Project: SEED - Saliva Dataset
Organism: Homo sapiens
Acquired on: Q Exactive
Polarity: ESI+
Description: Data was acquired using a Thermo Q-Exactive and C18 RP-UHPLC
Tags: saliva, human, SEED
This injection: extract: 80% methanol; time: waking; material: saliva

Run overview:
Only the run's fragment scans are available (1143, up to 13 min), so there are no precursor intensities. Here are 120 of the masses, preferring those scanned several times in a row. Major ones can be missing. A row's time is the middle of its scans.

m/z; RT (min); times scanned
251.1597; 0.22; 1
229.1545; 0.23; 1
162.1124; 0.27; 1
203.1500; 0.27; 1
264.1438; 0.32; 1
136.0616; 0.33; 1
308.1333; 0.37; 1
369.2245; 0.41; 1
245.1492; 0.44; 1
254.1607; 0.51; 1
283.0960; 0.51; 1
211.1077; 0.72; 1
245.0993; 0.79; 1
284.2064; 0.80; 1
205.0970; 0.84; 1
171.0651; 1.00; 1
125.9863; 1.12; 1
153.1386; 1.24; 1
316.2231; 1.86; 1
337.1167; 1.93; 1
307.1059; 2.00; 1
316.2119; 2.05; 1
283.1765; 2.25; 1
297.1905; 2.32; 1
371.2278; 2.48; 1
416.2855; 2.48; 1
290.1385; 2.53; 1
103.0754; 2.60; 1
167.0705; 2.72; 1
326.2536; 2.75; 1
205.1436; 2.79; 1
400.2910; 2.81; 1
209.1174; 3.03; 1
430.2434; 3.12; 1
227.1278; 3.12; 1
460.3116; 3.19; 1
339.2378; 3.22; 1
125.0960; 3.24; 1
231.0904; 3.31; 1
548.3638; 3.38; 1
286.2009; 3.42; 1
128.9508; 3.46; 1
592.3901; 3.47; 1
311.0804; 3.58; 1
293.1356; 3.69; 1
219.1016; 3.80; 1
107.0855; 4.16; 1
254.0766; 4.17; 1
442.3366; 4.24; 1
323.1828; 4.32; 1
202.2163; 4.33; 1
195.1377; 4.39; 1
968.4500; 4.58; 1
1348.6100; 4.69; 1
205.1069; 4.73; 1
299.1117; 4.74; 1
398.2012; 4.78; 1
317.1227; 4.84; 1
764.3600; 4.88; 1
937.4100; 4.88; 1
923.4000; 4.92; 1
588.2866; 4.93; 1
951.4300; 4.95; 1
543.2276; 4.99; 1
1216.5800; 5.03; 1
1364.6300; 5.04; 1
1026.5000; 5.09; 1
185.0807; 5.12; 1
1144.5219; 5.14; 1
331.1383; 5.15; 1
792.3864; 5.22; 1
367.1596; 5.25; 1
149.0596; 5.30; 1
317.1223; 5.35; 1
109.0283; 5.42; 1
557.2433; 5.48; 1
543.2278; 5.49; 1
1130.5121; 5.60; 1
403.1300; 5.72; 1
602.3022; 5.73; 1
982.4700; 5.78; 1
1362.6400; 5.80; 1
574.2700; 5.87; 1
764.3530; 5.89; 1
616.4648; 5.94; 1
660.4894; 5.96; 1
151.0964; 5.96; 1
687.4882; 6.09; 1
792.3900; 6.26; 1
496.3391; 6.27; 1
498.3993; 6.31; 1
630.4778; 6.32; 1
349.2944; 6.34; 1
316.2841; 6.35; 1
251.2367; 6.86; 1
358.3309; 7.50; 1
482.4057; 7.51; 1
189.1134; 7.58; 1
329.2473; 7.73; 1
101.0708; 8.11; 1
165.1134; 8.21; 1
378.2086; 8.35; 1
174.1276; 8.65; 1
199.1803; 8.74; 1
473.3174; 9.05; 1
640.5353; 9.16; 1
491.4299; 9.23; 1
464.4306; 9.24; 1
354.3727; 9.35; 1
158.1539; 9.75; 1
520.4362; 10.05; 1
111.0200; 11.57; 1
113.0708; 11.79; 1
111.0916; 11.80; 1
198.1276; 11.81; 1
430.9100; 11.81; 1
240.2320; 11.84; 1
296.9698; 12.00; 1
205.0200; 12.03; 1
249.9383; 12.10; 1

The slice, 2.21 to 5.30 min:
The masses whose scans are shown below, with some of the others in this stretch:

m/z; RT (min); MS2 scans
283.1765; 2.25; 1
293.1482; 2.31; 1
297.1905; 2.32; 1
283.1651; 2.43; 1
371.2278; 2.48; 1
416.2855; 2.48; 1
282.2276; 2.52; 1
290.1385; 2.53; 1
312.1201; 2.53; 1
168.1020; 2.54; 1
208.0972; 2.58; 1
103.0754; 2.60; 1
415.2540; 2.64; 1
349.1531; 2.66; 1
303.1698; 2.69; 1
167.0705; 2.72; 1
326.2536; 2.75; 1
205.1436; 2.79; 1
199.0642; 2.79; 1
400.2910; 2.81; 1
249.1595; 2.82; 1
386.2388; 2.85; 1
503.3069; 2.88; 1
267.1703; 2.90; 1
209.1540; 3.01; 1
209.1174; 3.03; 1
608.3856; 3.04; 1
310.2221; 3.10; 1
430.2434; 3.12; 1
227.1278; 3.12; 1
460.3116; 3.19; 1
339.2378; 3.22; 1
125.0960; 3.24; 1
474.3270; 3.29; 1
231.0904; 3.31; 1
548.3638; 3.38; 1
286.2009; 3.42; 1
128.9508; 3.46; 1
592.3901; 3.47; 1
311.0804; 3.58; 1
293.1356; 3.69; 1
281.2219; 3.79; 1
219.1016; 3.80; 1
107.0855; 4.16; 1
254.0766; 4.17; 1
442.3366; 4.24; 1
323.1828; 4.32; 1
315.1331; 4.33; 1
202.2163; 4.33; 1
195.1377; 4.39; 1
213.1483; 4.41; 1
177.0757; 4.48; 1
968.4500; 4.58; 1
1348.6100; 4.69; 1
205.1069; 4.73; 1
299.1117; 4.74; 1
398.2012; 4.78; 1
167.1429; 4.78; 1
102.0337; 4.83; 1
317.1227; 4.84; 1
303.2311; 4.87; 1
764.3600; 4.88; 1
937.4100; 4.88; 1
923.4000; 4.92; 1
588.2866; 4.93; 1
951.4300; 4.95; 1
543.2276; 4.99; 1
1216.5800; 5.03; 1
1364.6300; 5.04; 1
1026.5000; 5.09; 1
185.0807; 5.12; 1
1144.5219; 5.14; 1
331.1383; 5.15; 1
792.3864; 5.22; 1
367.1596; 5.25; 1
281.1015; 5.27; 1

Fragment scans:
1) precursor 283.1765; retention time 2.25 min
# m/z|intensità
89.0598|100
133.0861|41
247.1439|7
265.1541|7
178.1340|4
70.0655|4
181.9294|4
Likely Hexaethylene glycol, OCCOCCOCCOCCOCCOCCO or a close isomer (C12H26O7, [M+H]+). Class: Organooxygen compounds.
Fragment ions: m/z 89.0598 C4H9O2+ | m/z 133.0861 C6H13O3+
Candidates for C12H26O7 [M+H]+, with the chance of each: Hexaethylene glycol, OCCOCCOCCOCCOCCOCCO 0.41 | none of these 0.59

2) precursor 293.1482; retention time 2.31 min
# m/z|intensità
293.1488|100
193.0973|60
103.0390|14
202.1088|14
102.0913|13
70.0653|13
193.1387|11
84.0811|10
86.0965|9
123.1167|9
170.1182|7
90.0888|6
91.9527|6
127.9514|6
Low-mass fragments fit 170.1182 C9H16NO2+, 123.1167 C9H15+, 103.0390 C4H7O3+, 102.0913 C5H12NO+, 86.0965 C5H12N+, 84.0811 C5H10N+, 70.0653 C4H8N+. Often a marker: 84.0811 (lysine or pipecolate immonium), 70.0653 (proline immonium); isomers are possible. Ranked ion formulas (unconfirmed): C15H21N2O4+ 0.21.

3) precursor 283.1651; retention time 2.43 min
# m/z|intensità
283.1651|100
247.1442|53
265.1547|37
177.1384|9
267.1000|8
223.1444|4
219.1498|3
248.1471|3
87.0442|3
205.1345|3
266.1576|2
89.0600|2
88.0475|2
C14H23N2O4+; most likely C14H22N2O4 as [M+H]+. No structure assigned.
Fragment ions: m/z 87.0442 C4H7O2+ | m/z 177.1384 C11H17N2+ | m/z 205.1345 C12H17N2O+ loss of C2H6O3 | m/z 219.1498 C13H19N2O+ loss of CH2O2 + H2O | m/z 223.1444 C12H19N2O2+ loss of C2H4O2 | m/z 247.1442 C14H19N2O2+ loss of 2 H2O | m/z 265.1547 C14H21N2O3+ loss of H2O | m/z 283.1651 C14H23N2O4+ precursor

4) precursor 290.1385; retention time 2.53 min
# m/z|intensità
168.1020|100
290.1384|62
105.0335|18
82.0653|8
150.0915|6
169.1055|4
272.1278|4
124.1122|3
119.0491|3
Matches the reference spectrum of Benzoylecgonine. Formula C16H19NO4, ion [M+H]+, structure CN1C2CCC1C(C(=O)O)C(OC(=O)c1ccccc1)C2. Compound class: Benzene and substituted derivatives.
Fragment ions: m/z 82.0653 C5H8N+ | m/z 105.0335 C7H5O+ benzoyl | m/z 119.0491 C8H7O+ | m/z 124.1122 C8H14N+ | m/z 150.0915 C9H12NO+ | m/z 168.1020 C9H14NO2+ (*C1CC2CCC(C1C(=O)O)N2C) | m/z 272.1278 C16H18NO3+ loss of H2O | m/z 290.1384 C16H20NO4+ precursor

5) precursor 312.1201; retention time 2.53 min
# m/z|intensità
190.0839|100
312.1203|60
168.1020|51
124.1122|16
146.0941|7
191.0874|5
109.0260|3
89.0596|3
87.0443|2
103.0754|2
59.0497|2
Appears at about the same time as scan 4, and together they fit one molecule, C16H19NO4, as [M+H]+ there and [M+Na]+ here. Benzoylecgonine, CN1C2CCC1C(C(=O)O)C(OC(=O)c1ccccc1)C2; C16H19NO4, [M+Na]+. No standard was run. Class: Benzene and substituted derivatives.
Fragment ions: m/z 124.1122 C8H14N+ | m/z 146.0941 C8H13NNa+ | m/z 168.1020 C9H14NO2+ (*C1CC2CCC(C1C(=O)O)N2C) | m/z 190.0839 C9H13NNaO2+ | m/z 312.1203 C16H19NNaO4+ precursor
Candidates for C16H19NO4 [M+Na]+, with the chance of each: Benzoylecgonine, CN1C2CCC1C(C(=O)O)C(OC(=O)c1ccccc1)C2 0.92 | none of these 0.08

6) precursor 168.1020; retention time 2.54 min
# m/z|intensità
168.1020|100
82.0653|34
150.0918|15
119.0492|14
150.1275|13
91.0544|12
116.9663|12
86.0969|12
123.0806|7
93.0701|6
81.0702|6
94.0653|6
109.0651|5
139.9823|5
Ion formula C9H14NO2+; adduct and structure open.
Fragment ions: m/z 81.0702 C6H9+ loss of C3H5NO2 | m/z 82.0653 C5H8N+ loss of C4H6O2 | m/z 86.0969 C5H12N+ loss of C4H2O2 | m/z 91.0544 C7H7+ loss of C2H7NO2 | m/z 93.0701 C7H9+ loss of C2H5NO2 | m/z 94.0653 C6H8N+ loss of C3H6O2 | m/z 109.0651 C7H9O+ loss of C2H5NO | m/z 119.0492 C8H7O+ | m/z 123.0806 C8H11O+ loss of CH3NO | m/z 150.0918 C9H12NO+ loss of H2O | m/z 168.1020 C9H14NO2+ precursor

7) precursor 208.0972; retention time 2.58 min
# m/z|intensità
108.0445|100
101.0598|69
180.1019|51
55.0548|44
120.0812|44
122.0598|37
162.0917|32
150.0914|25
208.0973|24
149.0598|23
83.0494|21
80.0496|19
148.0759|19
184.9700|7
Ion formula C11H14NO3+; adduct and structure open.
Fragment ions: m/z 55.0548 C4H7+ | m/z 80.0496 C5H6N+ | m/z 83.0494 C5H7O+ | m/z 101.0598 C5H9O2+ | m/z 108.0445 C6H6NO+ | m/z 120.0812 C8H10N+ loss of C3H4O3 | m/z 122.0598 C7H8NO+ loss of C4H6O2 | m/z 148.0759 C9H10NO+ loss of C2H4O2 | m/z 149.0598 C9H9O2+ loss of C2H5NO | m/z 150.0914 C9H12NO+ loss of C2H2O2 | m/z 162.0917 C10H12NO+ loss of CH2O2 | m/z 180.1019 C10H14NO2+ loss of CO | m/z 208.0973 C11H14NO3+ precursor
Candidates, with the chance of each: 5-[2-formyl-5-(hydroxymethyl)pyrrol-1-yl]pentanoic acid, O=Cc1ccc(CO)n1CCCCC(=O)O as [M+H-H2O]+ (in silico) 0.06 | CC(C)C1C(=O)OCc2ccc(C=O)n21 as [M+H]+ 0.06 | CC(CC(=O)O)Cn1c(C=O)ccc1CO as [M+H-H2O]+ (in silico) 0.03 | none of these 0.85

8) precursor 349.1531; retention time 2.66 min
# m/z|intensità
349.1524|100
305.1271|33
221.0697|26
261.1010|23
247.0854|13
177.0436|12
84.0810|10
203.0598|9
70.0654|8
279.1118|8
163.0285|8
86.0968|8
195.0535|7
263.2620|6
Low-mass fragments fit 86.0968 C5H12N+, 84.0810 C5H10N+, 70.0654 C4H8N+. Often a marker: 86.0968 (leucine or isoleucine immonium), 84.0810 (lysine or pipecolate immonium), 70.0654 (proline immonium); isomers are possible.

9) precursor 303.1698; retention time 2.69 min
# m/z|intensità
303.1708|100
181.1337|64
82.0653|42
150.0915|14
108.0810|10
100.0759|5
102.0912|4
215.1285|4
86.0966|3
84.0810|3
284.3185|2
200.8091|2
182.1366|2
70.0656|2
C17H23N2O3+; most likely C17H22N2O3 as [M+H]+. No structure assigned. Class: Benzene and substituted derivatives.
Fragment ions: m/z 82.0653 C5H8N+ | m/z 84.0810 C5H10N+ | m/z 86.0966 C5H12N+ | m/z 100.0759 C5H10NO+ | m/z 102.0912 C5H12NO+ | m/z 108.0810 C7H10N+ | m/z 150.0915 C9H12NO+ | m/z 181.1337 C10H17N2O+ | m/z 303.1708 C17H23N2O3+ precursor
Candidates for C17H22N2O3 [M+H]+, with the chance of each: CNC(=O)C1C(OC(=O)c2ccccc2)CC2CCC1N2C 0.44 | COC(=N)C1C(OC(=O)c2ccccc2)CC2CCC1N2C 0.06 | none of these 0.50

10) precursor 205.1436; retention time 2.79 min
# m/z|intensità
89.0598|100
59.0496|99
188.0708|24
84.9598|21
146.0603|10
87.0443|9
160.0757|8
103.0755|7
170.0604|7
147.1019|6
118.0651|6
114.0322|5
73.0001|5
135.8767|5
Ion formula C10H21O4+; adduct and structure open. This ion alone may not settle the call.
Fragment ions: m/z 59.0496 C3H7O+ | m/z 87.0443 C4H7O2+ | m/z 89.0598 C4H9O2+ | m/z 103.0755 C5H11O2+ | m/z 147.1019 C7H15O3+ loss of C3H6O

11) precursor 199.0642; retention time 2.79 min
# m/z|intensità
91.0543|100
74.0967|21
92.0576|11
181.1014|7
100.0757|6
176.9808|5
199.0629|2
Low-mass fragments fit 91.0543 C7H7+. Often a marker: 91.0543 (benzyl or tropylium); isomers are possible.

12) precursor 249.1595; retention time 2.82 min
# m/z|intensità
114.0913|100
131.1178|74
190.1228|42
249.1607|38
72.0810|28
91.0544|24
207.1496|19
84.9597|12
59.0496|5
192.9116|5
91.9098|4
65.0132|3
Ion formula C14H21N2O2+; adduct and structure open. Class: Benzene and substituted derivatives.
Fragment ions: m/z 59.0496 C3H7O+ | m/z 72.0810 C4H10N+ | m/z 91.0544 C7H7+ | m/z 114.0913 C6H12NO+ | m/z 131.1178 C6H15N2O+ | m/z 190.1228 C12H16NO+ loss of C2H5NO | m/z 207.1496 C12H19N2O+ loss of C2H2O | m/z 249.1607 C14H21N2O2+ precursor

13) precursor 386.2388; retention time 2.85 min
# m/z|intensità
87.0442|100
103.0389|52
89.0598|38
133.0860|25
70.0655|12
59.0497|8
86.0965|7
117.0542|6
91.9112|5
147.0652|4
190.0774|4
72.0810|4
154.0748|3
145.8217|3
C16H36NO9+; most likely C16H32O9 as [M+NH4]+. No structure assigned. Class: Carboxylic acids and derivatives.
Fragment ions: m/z 59.0497 C3H7O+ | m/z 87.0442 C4H7O2+ | m/z 89.0598 C4H9O2+ | m/z 103.0389 C4H7O3+ | m/z 117.0542 C5H9O3+ | m/z 133.0860 C6H13O3+ | m/z 147.0652 C6H11O4+
Candidates for C16H32O9 [M+NH4]+, with the chance of each: COCCOCCOCCOCCOCCOCCOCC(=O)OC 0.50 | COCCOCCOCCOCCOCCOCCOCCC(=O)O 0.08 | none of these 0.42

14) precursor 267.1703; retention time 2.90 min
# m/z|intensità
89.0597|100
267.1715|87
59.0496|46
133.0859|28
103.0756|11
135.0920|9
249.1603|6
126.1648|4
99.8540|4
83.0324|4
C14H23N2O3+; most likely C14H22N2O3 as [M+H]+. No structure assigned.
Fragment ions: m/z 59.0496 C3H7O+ | m/z 103.0756 C5H11O2+ | m/z 249.1603 C14H21N2O2+ loss of H2O | m/z 267.1715 C14H23N2O3+ precursor

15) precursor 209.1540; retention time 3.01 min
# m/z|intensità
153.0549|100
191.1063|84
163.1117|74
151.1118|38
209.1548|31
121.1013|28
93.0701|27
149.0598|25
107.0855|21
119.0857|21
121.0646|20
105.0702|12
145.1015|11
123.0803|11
C13H21O2+; most likely C13H20O2 as [M+H]+. No structure assigned.
Fragment ions: m/z 93.0701 C7H9+ | m/z 105.0702 C8H9+ | m/z 107.0855 C8H11+ | m/z 119.0857 C9H11+ loss of C4H10O2 | m/z 121.0646 C8H9O+ loss of C5H12O | m/z 121.1013 C9H13+ loss of C4H8O2 | m/z 123.0803 C8H11O+ loss of C5H10O | m/z 145.1015 C11H13+ | m/z 151.1118 C10H15O+ loss of C3H6O | m/z 163.1117 C11H15O+ loss of C2H6O | m/z 209.1548 C13H21O2+ precursor

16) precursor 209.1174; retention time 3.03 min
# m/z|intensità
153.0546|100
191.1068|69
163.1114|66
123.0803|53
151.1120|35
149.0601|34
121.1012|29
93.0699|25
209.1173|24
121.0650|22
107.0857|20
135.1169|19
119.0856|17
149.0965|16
Ion formula C12H17O3+; adduct and structure open.
Fragment ions: m/z 93.0699 C7H9+ | m/z 107.0857 C8H11+ | m/z 119.0856 C9H11+ loss of C3H6O3 | m/z 121.0650 C8H9O+ loss of C4H8O2 | m/z 121.1012 C9H13+ loss of C3H4O3 | m/z 123.0803 C8H11O+ loss of C4H6O2 | m/z 135.1169 C10H15+ loss of C2H2O3 | m/z 149.0601 C9H9O2+ loss of C3H8O | m/z 149.0965 C10H13O+ loss of C2H4O2 | m/z 151.1120 C10H15O+ loss of C2H2O2 | m/z 153.0546 C8H9O3+ loss of C4H8 | m/z 163.1114 C11H15O+ loss of CH2O2 | m/z 191.1068 C12H15O2+ loss of H2O | m/z 209.1173 C12H17O3+ precursor

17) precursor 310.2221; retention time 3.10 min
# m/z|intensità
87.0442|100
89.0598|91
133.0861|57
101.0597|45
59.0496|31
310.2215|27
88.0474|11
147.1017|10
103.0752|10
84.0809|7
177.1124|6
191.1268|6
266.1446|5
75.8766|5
C14H32NO6+; most likely C14H28O6 as [M+NH4]+. No structure assigned. Class: Organooxygen compounds.
Fragment ions: m/z 59.0496 C3H7O+ | m/z 87.0442 C4H7O2+ | m/z 89.0598 C4H9O2+ | m/z 101.0597 C5H9O2+ | m/z 103.0752 C5H11O2+ | m/z 133.0861 C6H13O3+ | m/z 147.1017 C7H15O3+ | m/z 177.1124 C8H17O4+ | m/z 191.1268 C9H19O4+ | m/z 310.2215 C14H32NO6+ precursor
Candidates for C14H28O6 [M+NH4]+, with the chance of each: C1COCCCOCCOCCOCCOCCOC1 (in silico) 0.06 | C1COCCOCCCOCCOCCOCCOC1 (in silico) 0.06 | 2,3-dimethyl-1,4,7,10,13,16-hexaoxacyclooctadecane, CC1OCCOCCOCCOCCOCCOC1C 0.06 | CC1COCC(C)OCCOCCOCCOCCO1 (in silico) 0.03 | none of these 0.79

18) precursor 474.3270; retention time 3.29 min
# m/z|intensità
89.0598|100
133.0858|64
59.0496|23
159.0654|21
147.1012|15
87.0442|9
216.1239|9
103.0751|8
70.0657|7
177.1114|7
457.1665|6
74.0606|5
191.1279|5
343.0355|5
C21H48NO10+; most likely C21H44O10 as [M+NH4]+. No structure assigned. Class: Organooxygen compounds.
Fragment ions: m/z 59.0496 C3H7O+ | m/z 87.0442 C4H7O2+ | m/z 89.0598 C4H9O2+ | m/z 103.0751 C5H11O2+ | m/z 133.0858 C6H13O3+ | m/z 147.1012 C7H15O3+ | m/z 159.0654 C7H11O4+ | m/z 177.1114 C8H17O4+ | m/z 191.1279 C9H19O4+ | m/z 216.1239 C10H18NO4+
Candidates for C21H44O10 [M+NH4]+, with the chance of each: CCOCCOCCOCCOCCOCCOCCOCCOCCOCCOC 0.12 | none of these 0.88

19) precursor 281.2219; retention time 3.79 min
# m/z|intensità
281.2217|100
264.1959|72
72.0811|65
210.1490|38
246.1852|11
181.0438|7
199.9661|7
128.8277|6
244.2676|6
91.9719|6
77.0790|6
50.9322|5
C16H29N2O2+; most likely C16H28N2O2 as [M+H]+. No structure assigned.
Fragment ions: m/z 72.0811 C4H10N+ | m/z 210.1490 C12H20NO2+ loss of C4H9N | m/z 246.1852 C16H24NO+ loss of H2O + NH3 | m/z 264.1959 C16H26NO2+ loss of NH3 | m/z 281.2217 C16H29N2O2+ precursor

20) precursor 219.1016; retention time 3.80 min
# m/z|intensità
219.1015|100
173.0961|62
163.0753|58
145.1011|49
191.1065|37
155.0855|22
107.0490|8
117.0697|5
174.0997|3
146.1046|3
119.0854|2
Ion formula C13H15O3+; adduct and structure open.
Fragment ions: m/z 107.0490 C7H7O+ | m/z 117.0697 C9H9+ | m/z 145.1011 C11H13+ loss of C2H2O3 | m/z 155.0855 C12H11+ loss of CH2O2 + H2O | m/z 163.0753 C10H11O2+ loss of C3H4O | m/z 173.0961 C12H13O+ loss of CH2O2 | m/z 191.1065 C12H15O2+ loss of CO | m/z 219.1015 C13H15O3+ precursor

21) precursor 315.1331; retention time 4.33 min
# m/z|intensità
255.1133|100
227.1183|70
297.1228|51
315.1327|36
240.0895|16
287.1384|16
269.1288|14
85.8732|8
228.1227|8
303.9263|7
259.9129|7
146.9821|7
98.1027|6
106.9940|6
C17H19N2O4+; most likely C17H18N2O4 as [M+H]+. No structure assigned.
Fragment ions: m/z 227.1183 C14H15N2O+ loss of C3H4O3 | m/z 240.0895 C14H12N2O2+• | m/z 255.1133 C15H15N2O2+ loss of C2H4O2 | m/z 269.1288 C16H17N2O2+ loss of CH2O2 | m/z 287.1384 C16H19N2O3+ loss of CO | m/z 297.1228 C17H17N2O3+ loss of H2O | m/z 315.1327 C17H19N2O4+ precursor

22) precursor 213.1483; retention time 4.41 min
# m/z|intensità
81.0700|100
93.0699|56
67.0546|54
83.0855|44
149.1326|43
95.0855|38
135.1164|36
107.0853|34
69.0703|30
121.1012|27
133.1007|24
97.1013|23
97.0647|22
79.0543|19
[M+H-H2O]+, C12H22O4, O=C(O)CCCCCCCCCCC(=O)O, Dodecanedioic acid [level 2] Lipid shorthand: FA 12:1;O2. Chain, branch and double-bond positions are not determined. Class: Lipids and lipid-like molecules > Fatty Acyls.
Fragment ions: m/z 67.0546 C5H7+ | m/z 69.0703 C5H9+ | m/z 79.0543 C6H7+ | m/z 81.0700 C6H9+ | m/z 83.0855 C6H11+ | m/z 93.0699 C7H9+ | m/z 95.0855 C7H11+ | m/z 97.0647 C6H9O+ | m/z 97.1013 C7H13+ | m/z 107.0853 C8H11+ | m/z 121.1012 C9H13+ loss of C3H8O3 | m/z 133.1007 C10H13+ | m/z 135.1164 C10H15+ loss of C2H6O3 | m/z 149.1326 C11H17+ loss of CH2O2 + H2O

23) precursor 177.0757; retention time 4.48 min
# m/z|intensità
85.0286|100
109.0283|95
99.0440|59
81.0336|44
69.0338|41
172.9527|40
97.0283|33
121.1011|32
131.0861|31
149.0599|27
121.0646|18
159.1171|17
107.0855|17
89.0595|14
Ion formula C7H13O5+; adduct and structure open.
Fragment ions: m/z 69.0338 C4H5O+ | m/z 81.0336 C5H5O+ | m/z 85.0286 C4H5O2+ loss of C3H8O3 | m/z 89.0595 C4H9O2+ loss of C3H4O3 | m/z 97.0283 C5H5O2+ | m/z 99.0440 C5H7O2+ loss of C2H6O3 | m/z 109.0283 C6H5O2+
Candidates, with the chance of each: 4-methoxy-6,8-dioxabicyclo[3.2.1]octane-2,3-diol, COC1C2OCC(O2)C(O)C1O as [M+H]+ 0.19 | 2-methoxy-6,8-dioxabicyclo[3.2.1]octane-3,4-diol, COC1C2COC(O2)C(O)C1O as [M+H]+ 0.04 | 3-methoxy-6,8-dioxabicyclo[3.2.1]octane-2,4-diol, COC1C(O)C2COC(O2)C1O as [M+H]+ 0.04 | 6-O-Methyl-galactopyranose, COCC1OC(O)C(O)C(O)C1O as [M+H-H2O]+ 0.04 | 5-methoxy-7-oxabicyclo[4.1.0]heptane-2,3,4-triol, COC1C(O)C(O)C(O)C2OC12 as [M+H]+ 0.04 | none of these 0.65

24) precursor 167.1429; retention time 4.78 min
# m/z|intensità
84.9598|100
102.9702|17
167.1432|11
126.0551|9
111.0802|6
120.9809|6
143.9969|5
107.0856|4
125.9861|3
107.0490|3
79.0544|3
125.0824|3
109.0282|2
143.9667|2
Ion formula C11H19O+; adduct and structure open. This ion alone may not settle the call. Some main peaks are unassigned, so the spectrum may be mixed.

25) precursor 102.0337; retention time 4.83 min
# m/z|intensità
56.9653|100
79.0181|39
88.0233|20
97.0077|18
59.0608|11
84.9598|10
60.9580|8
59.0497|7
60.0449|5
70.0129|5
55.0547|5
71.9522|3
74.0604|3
Unknown.

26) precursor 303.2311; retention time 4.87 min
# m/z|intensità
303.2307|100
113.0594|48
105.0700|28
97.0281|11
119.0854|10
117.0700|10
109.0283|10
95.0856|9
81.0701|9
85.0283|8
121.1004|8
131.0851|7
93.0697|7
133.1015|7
Ion formula C20H31O2+; adduct and structure open.
Fragment ions: m/z 81.0701 C6H9+ | m/z 85.0283 C4H5O2+ | m/z 93.0697 C7H9+ | m/z 95.0856 C7H11+ | m/z 97.0281 C5H5O2+ | m/z 105.0700 C8H9+ | m/z 109.0283 C6H5O2+ | m/z 113.0594 C6H9O2+ | m/z 117.0700 C9H9+ | m/z 119.0854 C9H11+ | m/z 121.1004 C9H13+ | m/z 131.0851 C10H11+ | m/z 133.1015 C10H13+ | m/z 303.2307 C20H31O2+ precursor

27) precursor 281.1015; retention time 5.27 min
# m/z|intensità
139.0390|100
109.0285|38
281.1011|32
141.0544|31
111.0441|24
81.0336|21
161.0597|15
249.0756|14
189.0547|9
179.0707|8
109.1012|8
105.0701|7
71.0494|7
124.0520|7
Best ion formula, uncertain: C14H17O6+.
Fragment ions: m/z 71.0494 C4H7O+ | m/z 81.0336 C5H5O+ | m/z 105.0701 C8H9+ | m/z 109.0285 C6H5O2+ | m/z 109.1012 C8H13+ | m/z 111.0441 C6H7O2+ | m/z 139.0390 C7H7O3+ | m/z 141.0544 C7H9O3+ | m/z 161.0597 C10H9O2+ | m/z 179.0707 C10H11O3+ | m/z 189.0547 C11H9O3+ loss of C3H8O3 | m/z 249.0756 C13H13O5+ loss of CH4O | m/z 281.1011 C14H17O6+ precursor

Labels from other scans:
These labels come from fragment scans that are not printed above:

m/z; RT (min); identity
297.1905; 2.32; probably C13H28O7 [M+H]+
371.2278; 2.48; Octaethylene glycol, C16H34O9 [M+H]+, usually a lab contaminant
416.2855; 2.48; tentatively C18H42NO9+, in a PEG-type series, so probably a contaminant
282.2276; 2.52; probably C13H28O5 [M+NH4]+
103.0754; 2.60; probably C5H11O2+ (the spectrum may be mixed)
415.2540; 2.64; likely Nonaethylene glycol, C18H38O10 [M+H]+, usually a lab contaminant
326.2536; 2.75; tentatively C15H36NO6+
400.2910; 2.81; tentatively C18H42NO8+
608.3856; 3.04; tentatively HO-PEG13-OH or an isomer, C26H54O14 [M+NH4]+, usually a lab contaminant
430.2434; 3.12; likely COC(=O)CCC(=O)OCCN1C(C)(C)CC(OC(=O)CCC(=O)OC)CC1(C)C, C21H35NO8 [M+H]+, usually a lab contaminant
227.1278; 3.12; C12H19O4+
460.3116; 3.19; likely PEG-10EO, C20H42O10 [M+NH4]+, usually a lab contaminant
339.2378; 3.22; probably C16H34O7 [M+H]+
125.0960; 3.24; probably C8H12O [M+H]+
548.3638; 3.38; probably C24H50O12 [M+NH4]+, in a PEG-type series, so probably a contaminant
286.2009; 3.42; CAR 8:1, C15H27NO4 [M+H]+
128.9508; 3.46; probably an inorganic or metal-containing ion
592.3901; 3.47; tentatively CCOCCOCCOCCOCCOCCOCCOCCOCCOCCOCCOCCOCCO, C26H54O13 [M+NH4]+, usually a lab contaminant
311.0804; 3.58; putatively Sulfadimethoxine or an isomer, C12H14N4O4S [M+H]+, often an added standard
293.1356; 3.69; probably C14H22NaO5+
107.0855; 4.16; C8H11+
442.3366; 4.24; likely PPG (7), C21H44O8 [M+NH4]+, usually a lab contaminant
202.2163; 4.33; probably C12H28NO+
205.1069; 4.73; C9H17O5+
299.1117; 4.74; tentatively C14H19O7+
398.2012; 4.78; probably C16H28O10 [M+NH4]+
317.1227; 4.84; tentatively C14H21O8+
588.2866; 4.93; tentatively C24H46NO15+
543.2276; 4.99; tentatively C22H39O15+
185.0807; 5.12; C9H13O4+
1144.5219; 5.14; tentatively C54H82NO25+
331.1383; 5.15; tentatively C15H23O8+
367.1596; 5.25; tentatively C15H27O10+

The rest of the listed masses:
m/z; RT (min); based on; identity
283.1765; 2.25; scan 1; likely Hexaethylene glycol or an isomer, C12H26O7 [M+H]+, usually a lab contaminant
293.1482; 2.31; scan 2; not assigned
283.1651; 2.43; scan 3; probably C14H22N2O4 [M+H]+
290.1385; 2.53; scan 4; putatively Benzoylecgonine, C16H19NO4 [M+H]+
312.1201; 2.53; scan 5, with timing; probably [M+Na]+ of the molecule that gives 290.1385 (putatively Benzoylecgonine)
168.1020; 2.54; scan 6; C9H14NO2+
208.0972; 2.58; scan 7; C11H14NO3+
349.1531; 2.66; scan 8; not assigned
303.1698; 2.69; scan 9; probably C17H22N2O3 [M+H]+
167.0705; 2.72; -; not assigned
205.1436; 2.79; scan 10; probably C10H21O4+
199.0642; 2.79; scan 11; not assigned
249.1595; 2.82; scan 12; C14H21N2O2+
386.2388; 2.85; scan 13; probably C16H32O9 [M+NH4]+
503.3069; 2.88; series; likely a PEG-type polymer or detergent, one of a series with steps of C2H4O
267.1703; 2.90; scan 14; probably C14H22N2O3 [M+H]+
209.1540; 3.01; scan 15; probably C13H20O2 [M+H]+
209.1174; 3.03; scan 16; C12H17O3+
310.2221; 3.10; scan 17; probably C14H28O6 [M+NH4]+
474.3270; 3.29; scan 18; probably C21H44O10 [M+NH4]+
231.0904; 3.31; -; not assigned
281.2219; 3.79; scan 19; probably C16H28N2O2 [M+H]+
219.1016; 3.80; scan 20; C13H15O3+
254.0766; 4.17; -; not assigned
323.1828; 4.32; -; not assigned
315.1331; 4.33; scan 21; probably C17H18N2O4 [M+H]+
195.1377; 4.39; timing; probably [M+H-2H2O]+ of the molecule that gives 213.1483 (putatively Dodecanedioic acid or an isomer)
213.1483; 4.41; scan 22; putatively Dodecanedioic acid or an isomer, C12H22O4 [M+H-H2O]+
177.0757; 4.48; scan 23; C7H13O5+
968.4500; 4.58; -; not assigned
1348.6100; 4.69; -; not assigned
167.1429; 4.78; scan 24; probably C11H19O+ (the spectrum may be mixed)
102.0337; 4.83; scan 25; not assigned
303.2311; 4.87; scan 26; C20H31O2+
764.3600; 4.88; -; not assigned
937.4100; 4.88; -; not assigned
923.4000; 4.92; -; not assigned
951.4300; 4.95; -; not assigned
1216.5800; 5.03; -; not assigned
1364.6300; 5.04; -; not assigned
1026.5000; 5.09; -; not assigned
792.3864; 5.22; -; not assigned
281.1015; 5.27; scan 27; tentatively C14H17O6+

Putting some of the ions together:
- At 2.53 min, 2 masses probably come from one molecule, putatively Benzoylecgonine (C16H19NO4): 290.1385 [M+H]+ and 312.1201 [M+Na]+.
- At 4.41 min, 2 masses probably come from one molecule, putatively Dodecanedioic acid or an isomer (C12H22O4): 213.1483 [M+H-H2O]+ and 195.1377 [M+H-2H2O]+.